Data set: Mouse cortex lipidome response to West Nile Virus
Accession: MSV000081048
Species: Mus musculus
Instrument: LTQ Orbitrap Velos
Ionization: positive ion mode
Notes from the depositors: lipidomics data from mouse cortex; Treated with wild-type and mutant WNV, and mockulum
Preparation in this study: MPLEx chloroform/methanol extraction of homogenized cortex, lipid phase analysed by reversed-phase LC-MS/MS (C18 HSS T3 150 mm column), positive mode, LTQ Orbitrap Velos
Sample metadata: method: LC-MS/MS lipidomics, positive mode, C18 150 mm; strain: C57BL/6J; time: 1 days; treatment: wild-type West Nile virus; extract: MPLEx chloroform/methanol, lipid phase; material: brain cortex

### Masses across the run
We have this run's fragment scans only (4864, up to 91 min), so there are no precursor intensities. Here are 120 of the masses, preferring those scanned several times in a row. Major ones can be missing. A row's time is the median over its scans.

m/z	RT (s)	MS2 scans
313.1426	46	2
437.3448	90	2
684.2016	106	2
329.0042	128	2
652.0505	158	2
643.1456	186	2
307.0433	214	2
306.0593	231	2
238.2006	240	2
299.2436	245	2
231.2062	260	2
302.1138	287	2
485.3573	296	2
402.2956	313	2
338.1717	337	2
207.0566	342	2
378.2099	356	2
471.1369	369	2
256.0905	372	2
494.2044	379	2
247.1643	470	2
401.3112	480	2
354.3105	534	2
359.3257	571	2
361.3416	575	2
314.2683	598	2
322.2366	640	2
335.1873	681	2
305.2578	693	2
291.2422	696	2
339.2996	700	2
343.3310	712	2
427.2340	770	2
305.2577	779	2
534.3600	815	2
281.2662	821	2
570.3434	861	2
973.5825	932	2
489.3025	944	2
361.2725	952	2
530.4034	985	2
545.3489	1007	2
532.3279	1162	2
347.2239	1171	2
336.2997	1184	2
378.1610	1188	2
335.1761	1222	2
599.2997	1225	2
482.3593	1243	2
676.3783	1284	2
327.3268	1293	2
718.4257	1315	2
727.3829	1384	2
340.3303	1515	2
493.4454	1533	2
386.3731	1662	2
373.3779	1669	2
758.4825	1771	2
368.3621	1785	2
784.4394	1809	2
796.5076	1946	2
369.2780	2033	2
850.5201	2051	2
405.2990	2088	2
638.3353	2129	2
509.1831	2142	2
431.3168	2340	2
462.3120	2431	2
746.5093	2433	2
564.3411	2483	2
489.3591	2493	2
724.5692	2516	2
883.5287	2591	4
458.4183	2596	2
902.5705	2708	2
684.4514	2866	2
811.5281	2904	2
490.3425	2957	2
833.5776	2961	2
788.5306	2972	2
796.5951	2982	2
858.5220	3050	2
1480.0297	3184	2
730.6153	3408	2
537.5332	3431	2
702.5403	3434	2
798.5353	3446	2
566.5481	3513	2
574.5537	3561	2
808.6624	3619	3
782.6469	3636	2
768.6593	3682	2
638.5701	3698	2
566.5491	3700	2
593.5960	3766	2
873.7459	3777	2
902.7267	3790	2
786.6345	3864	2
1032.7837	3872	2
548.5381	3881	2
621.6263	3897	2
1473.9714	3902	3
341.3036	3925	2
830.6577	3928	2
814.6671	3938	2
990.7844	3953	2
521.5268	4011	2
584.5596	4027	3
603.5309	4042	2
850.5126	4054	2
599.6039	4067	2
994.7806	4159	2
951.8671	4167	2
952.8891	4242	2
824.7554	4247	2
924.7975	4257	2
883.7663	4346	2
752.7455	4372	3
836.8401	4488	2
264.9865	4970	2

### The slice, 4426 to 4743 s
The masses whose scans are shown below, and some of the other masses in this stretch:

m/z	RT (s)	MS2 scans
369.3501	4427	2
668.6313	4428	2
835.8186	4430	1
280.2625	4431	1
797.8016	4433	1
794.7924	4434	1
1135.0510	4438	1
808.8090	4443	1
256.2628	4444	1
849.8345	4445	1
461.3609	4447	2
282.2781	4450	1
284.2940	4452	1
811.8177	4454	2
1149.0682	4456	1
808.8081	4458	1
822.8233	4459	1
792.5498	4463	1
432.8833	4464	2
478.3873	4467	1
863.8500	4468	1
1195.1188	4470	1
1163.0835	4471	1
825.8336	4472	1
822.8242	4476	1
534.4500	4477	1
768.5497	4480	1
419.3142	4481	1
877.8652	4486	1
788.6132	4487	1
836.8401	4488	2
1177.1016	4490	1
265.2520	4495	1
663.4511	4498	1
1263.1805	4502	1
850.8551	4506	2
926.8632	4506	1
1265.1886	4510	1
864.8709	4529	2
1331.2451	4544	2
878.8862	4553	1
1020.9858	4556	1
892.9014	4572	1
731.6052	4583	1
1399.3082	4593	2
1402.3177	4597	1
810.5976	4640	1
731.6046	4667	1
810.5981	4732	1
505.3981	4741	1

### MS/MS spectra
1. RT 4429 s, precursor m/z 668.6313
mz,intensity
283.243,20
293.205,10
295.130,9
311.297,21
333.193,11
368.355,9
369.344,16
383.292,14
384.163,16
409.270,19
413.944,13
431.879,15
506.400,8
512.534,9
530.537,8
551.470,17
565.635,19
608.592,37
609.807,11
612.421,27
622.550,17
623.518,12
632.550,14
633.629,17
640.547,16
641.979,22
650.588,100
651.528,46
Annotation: Tentative composition C45H82NO2+.

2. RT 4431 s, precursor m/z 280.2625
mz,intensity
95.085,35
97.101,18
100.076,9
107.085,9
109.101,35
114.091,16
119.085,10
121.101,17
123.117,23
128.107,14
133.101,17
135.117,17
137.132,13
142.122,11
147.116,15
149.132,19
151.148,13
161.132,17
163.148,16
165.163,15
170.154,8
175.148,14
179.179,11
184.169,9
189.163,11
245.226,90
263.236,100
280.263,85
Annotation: Ion C18H34NO+, likely [M+H]+ of C18H33NO; structure open. Estimated probability 0.87.
Peaks: m/z 280.263 C18H34NO+ precursor; m/z 263.236 C18H31O+ loss of NH3; m/z 245.226 C18H29+ loss of H2O + NH3; m/z 184.169 C11H22NO+ loss of C7H12; m/z 179.179 C13H23+; m/z 170.154 C10H20NO+; m/z 165.163 C12H21+; m/z 163.148 C12H19+; m/z 151.148 C11H19+; m/z 149.132 C11H17+; m/z 147.116 C11H15+; m/z 142.122 C8H16NO+; m/z 137.132 C10H17+; m/z 135.117 C10H15+; m/z 133.101 C10H13+; m/z 128.107 C7H14NO+; m/z 123.117 C9H15+; m/z 121.101 C9H13+; m/z 119.085 C9H11+; m/z 114.091 C6H12NO+; m/z 109.101 C8H13+; m/z 107.085 C8H11+; m/z 100.076 C5H10NO+; m/z 97.101 C7H13+; m/z 95.085 C7H11+

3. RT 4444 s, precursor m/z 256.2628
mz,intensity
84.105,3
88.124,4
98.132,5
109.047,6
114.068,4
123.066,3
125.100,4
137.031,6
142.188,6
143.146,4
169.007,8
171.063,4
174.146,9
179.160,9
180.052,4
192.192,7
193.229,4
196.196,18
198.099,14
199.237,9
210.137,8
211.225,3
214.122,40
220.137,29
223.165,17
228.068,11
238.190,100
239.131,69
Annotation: Tentative composition C16H34NO+. This scan alone may not settle the call. Much of the strong signal is not assigned to this ion.

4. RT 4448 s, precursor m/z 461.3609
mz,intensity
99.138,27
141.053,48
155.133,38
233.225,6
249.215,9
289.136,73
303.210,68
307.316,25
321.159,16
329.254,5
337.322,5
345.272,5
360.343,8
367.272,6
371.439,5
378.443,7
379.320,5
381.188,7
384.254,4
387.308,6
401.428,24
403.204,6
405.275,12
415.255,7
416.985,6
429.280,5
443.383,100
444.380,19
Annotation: Composition C29H49O4+; not identified further. This scan alone may not settle the call. Much of the strong signal is not assigned to this ion.

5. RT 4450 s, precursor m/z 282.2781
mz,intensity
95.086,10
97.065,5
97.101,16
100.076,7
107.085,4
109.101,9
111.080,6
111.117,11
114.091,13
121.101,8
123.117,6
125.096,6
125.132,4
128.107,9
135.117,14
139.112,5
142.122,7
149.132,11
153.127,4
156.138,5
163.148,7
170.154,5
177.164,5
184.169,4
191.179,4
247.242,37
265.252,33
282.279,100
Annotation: Tentatively the lipid FA 18:1 amide (C18H35NO, [M+H]+). Estimated probability 0.50.
Peaks: m/z 282.279 C18H36NO+ precursor; m/z 265.252 C18H33O+ loss of NH3; m/z 247.242 C18H31+ loss of H2O + NH3; m/z 184.169 C11H22NO+ loss of C7H14; m/z 170.154 C10H20NO+; m/z 156.138 C9H18NO+; m/z 153.127 C10H17O+; m/z 149.132 C11H17+; m/z 142.122 C8H16NO+; m/z 139.112 C9H15O+; m/z 135.117 C10H15+; m/z 128.107 C7H14NO+; m/z 125.132 C9H17+; m/z 125.096 C8H13O+; m/z 123.117 C9H15+; m/z 121.101 C9H13+; m/z 114.091 C6H12NO+; m/z 111.117 C8H15+; m/z 111.080 C7H11O+; m/z 109.101 C8H13+; m/z 107.085 C8H11+; m/z 100.076 C5H10NO+; m/z 97.101 C7H13+; m/z 97.065 C6H9O+; m/z 95.086 C7H11+

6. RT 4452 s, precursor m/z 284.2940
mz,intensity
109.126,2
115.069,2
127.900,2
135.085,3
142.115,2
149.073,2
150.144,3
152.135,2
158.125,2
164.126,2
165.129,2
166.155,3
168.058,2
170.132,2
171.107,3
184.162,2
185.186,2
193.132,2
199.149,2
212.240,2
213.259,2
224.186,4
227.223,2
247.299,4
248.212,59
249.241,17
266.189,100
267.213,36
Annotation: Tentative composition C18H38NO+. Much of the strong signal is not assigned to this ion.

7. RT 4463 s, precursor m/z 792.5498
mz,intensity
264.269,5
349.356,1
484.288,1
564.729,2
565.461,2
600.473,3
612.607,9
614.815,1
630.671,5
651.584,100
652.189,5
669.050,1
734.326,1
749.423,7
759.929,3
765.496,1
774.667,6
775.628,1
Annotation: Composition C45H79NO8P+; not identified further. Estimated probability 0.94. Likely class: Glycerophospholipids. This scan alone may not settle the call.
Peaks: m/z 612.607 C42H78NO+; m/z 264.269 C18H34N+

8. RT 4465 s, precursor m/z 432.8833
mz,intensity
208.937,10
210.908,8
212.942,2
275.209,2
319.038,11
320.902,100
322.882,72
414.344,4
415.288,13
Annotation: Reads as inorganic or metal-containing ion. This scan alone may not settle the call. Estimated probability 0.78.

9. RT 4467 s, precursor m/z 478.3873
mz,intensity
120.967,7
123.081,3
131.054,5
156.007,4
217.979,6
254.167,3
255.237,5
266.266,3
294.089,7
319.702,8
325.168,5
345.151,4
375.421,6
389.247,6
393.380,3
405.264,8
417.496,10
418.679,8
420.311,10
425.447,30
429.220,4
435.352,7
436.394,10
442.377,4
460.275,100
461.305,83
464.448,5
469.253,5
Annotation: Tentative composition C29H52NO4+. This scan alone may not settle the call.

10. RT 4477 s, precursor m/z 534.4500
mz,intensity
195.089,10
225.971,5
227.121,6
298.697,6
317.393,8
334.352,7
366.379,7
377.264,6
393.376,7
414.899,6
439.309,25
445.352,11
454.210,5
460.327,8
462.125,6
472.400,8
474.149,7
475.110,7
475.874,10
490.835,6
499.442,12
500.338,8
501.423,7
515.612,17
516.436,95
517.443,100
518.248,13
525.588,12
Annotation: Tentative composition C33H60NO4+.

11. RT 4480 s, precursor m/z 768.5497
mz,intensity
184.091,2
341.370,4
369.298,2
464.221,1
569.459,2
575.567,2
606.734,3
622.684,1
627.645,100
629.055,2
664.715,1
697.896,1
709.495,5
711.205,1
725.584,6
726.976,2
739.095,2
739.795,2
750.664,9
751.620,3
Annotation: Tentative composition C43H79NO8P+. This scan alone may not settle the call. Much of the strong signal is not assigned to this ion.

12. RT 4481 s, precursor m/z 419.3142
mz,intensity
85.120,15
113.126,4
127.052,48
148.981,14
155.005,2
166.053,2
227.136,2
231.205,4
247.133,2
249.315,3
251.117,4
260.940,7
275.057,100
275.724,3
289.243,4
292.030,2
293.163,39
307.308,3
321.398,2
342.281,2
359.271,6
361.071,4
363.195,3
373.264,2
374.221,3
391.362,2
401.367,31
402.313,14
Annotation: Tentative composition C26H43O4+. This scan alone may not settle the call. Much of the strong signal is not assigned to this ion.

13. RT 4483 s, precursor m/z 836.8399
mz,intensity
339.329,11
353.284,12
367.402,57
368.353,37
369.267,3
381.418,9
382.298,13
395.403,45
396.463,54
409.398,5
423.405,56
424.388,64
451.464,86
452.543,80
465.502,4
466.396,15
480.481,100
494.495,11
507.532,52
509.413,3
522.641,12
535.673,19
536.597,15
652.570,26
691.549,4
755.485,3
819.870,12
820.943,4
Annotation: Tentative composition C54H110NO4+. This scan alone may not settle the call.

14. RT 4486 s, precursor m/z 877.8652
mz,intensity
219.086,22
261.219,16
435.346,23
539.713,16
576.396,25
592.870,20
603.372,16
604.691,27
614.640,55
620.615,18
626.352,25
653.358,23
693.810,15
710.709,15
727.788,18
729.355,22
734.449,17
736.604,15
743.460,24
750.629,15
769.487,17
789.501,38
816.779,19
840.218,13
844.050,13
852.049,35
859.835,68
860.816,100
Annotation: Tentative composition C56H113N2O4+. This ion alone may not settle the call.

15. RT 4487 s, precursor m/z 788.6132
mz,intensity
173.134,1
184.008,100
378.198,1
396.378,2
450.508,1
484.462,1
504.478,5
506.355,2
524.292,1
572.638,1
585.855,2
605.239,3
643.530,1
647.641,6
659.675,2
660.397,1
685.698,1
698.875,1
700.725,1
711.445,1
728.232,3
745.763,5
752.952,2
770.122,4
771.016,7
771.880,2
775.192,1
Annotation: Tentative composition C44H87NO8P+.

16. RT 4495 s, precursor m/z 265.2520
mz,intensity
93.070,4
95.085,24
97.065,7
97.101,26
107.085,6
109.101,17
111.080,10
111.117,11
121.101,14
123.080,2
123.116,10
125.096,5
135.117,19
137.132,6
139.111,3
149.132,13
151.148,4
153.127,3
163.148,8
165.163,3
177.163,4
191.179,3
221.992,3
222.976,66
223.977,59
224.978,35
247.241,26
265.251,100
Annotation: Composition C18H33O+; not identified further. Estimated probability 1.00.
Peaks: m/z 265.251 C18H33O+ precursor; m/z 247.241 C18H31+ loss of H2O; m/z 191.179 C14H23+ loss of C4H10O; m/z 177.163 C13H21+ loss of C5H12O; m/z 165.163 C12H21+; m/z 163.148 C12H19+; m/z 153.127 C10H17O+; m/z 151.148 C11H19+; m/z 149.132 C11H17+; m/z 139.111 C9H15O+; m/z 137.132 C10H17+; m/z 135.117 C10H15+; m/z 125.096 C8H13O+; m/z 123.116 C9H15+; m/z 121.101 C9H13+; m/z 111.117 C8H15+; m/z 111.080 C7H11O+; m/z 109.101 C8H13+; m/z 107.085 C8H11+; m/z 97.101 C7H13+; m/z 97.065 C6H9O+; m/z 95.085 C7H11+; m/z 93.070 C7H9+

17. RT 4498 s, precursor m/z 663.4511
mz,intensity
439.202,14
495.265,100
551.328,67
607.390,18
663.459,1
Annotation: [M+H]+ of C42H63O4P, probably Tris(2,4-di-tert-butylphenyl)phosphate, CC(C)(C)c1ccc(OP(=O)(Oc2ccc(C(C)(C)C)cc2C(C)(C)C)Oc2ccc(C(C)(C)C)cc2C(C)(C)C)c(C(C)(C)C)c1. Estimated probability 0.80.
Peaks: m/z 663.459 C42H64O4P+ precursor; m/z 607.390 C38H56O4P+ loss of C4H8; m/z 551.328 C34H48O4P+; m/z 495.265 C30H40O4P+; m/z 439.202 C26H32O4P+
Ranked candidates for C42H63O4P [M+H]+: Tris(2,4-di-tert-butylphenyl)phosphate, CC(C)(C)c1ccc(OP(=O)(Oc2ccc(C(C)(C)C)cc2C(C)(C)C)Oc2ccc(C(C)(C)C)cc2C(C)(C)C)c(C(C)(C)C)c1: 0.80; tris(3,5-ditert-butylphenyl) phosphate, CC(C)(C)c1cc(OP(=O)(Oc2cc(C(C)(C)C)cc(C(C)(C)C)c2)Oc2cc(C(C)(C)C)cc(C(C)(C)C)c2)cc(C(C)(C)C)c1: 0.04; not listed: 0.16

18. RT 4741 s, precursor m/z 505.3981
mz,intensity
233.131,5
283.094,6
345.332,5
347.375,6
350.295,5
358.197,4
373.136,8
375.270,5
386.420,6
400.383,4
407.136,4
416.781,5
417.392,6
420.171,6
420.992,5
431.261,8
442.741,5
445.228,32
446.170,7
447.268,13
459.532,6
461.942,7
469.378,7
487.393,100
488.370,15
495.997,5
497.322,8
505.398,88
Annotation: Tentative composition C30H53N2O4+.

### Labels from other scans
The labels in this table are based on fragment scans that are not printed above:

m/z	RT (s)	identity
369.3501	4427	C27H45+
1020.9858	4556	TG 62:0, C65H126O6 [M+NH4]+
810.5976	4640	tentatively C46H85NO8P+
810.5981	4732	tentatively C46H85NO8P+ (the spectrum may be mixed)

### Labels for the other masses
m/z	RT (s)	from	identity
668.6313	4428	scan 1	tentatively C45H82NO2+
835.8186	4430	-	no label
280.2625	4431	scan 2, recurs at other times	probably C18H33NO [M+H]+ (perhaps background, or a peak's tail)
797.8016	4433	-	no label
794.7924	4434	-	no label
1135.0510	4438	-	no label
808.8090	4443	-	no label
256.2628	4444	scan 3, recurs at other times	tentatively C16H34NO+ (the spectrum may be mixed) (perhaps background, or a peak's tail)
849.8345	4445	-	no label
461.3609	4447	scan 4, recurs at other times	probably C29H49O4+ (the spectrum may be mixed) (perhaps background, or a peak's tail)
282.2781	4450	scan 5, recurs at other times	tentatively FA 18:1 amide, C18H35NO [M+H]+, usually a lab contaminant (perhaps background, or a peak's tail)
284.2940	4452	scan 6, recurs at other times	tentatively C18H38NO+ (the spectrum may be mixed) (perhaps background, or a peak's tail)
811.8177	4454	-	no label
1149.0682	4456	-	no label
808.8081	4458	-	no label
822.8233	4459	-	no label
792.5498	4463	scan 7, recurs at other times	probably C45H79NO8P+ (perhaps background, or a peak's tail)
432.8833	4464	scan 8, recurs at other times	probably an inorganic or metal-containing ion (perhaps background, or a peak's tail)
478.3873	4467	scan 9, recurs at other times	tentatively C29H52NO4+ (perhaps background, or a peak's tail)
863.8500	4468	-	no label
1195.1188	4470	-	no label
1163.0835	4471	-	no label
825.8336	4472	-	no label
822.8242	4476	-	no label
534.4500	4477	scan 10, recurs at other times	tentatively C33H60NO4+ (perhaps background, or a peak's tail)
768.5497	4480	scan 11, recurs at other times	tentatively C43H79NO8P+ (the spectrum may be mixed) (perhaps background, or a peak's tail)
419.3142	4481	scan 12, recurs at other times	tentatively C26H43O4+ (the spectrum may be mixed) (perhaps background, or a peak's tail)
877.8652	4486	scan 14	tentatively C56H113N2O4+
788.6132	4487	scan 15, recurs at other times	tentatively C44H87NO8P+ (perhaps background, or a peak's tail)
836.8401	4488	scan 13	tentatively C54H110NO4+
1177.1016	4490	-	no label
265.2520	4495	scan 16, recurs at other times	C18H33O+ (perhaps background, or a peak's tail)
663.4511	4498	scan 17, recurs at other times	likely Tris(2,4-di-tert-butylphenyl)phosphate, C42H63O4P [M+H]+, usually a lab contaminant (perhaps background, or a peak's tail)
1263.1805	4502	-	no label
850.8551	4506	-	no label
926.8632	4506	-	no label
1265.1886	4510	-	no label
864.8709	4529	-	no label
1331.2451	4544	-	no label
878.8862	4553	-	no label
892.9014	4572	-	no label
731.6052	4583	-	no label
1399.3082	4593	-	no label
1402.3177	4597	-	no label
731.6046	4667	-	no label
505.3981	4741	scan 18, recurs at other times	tentatively C30H53N2O4+ (perhaps background, or a peak's tail)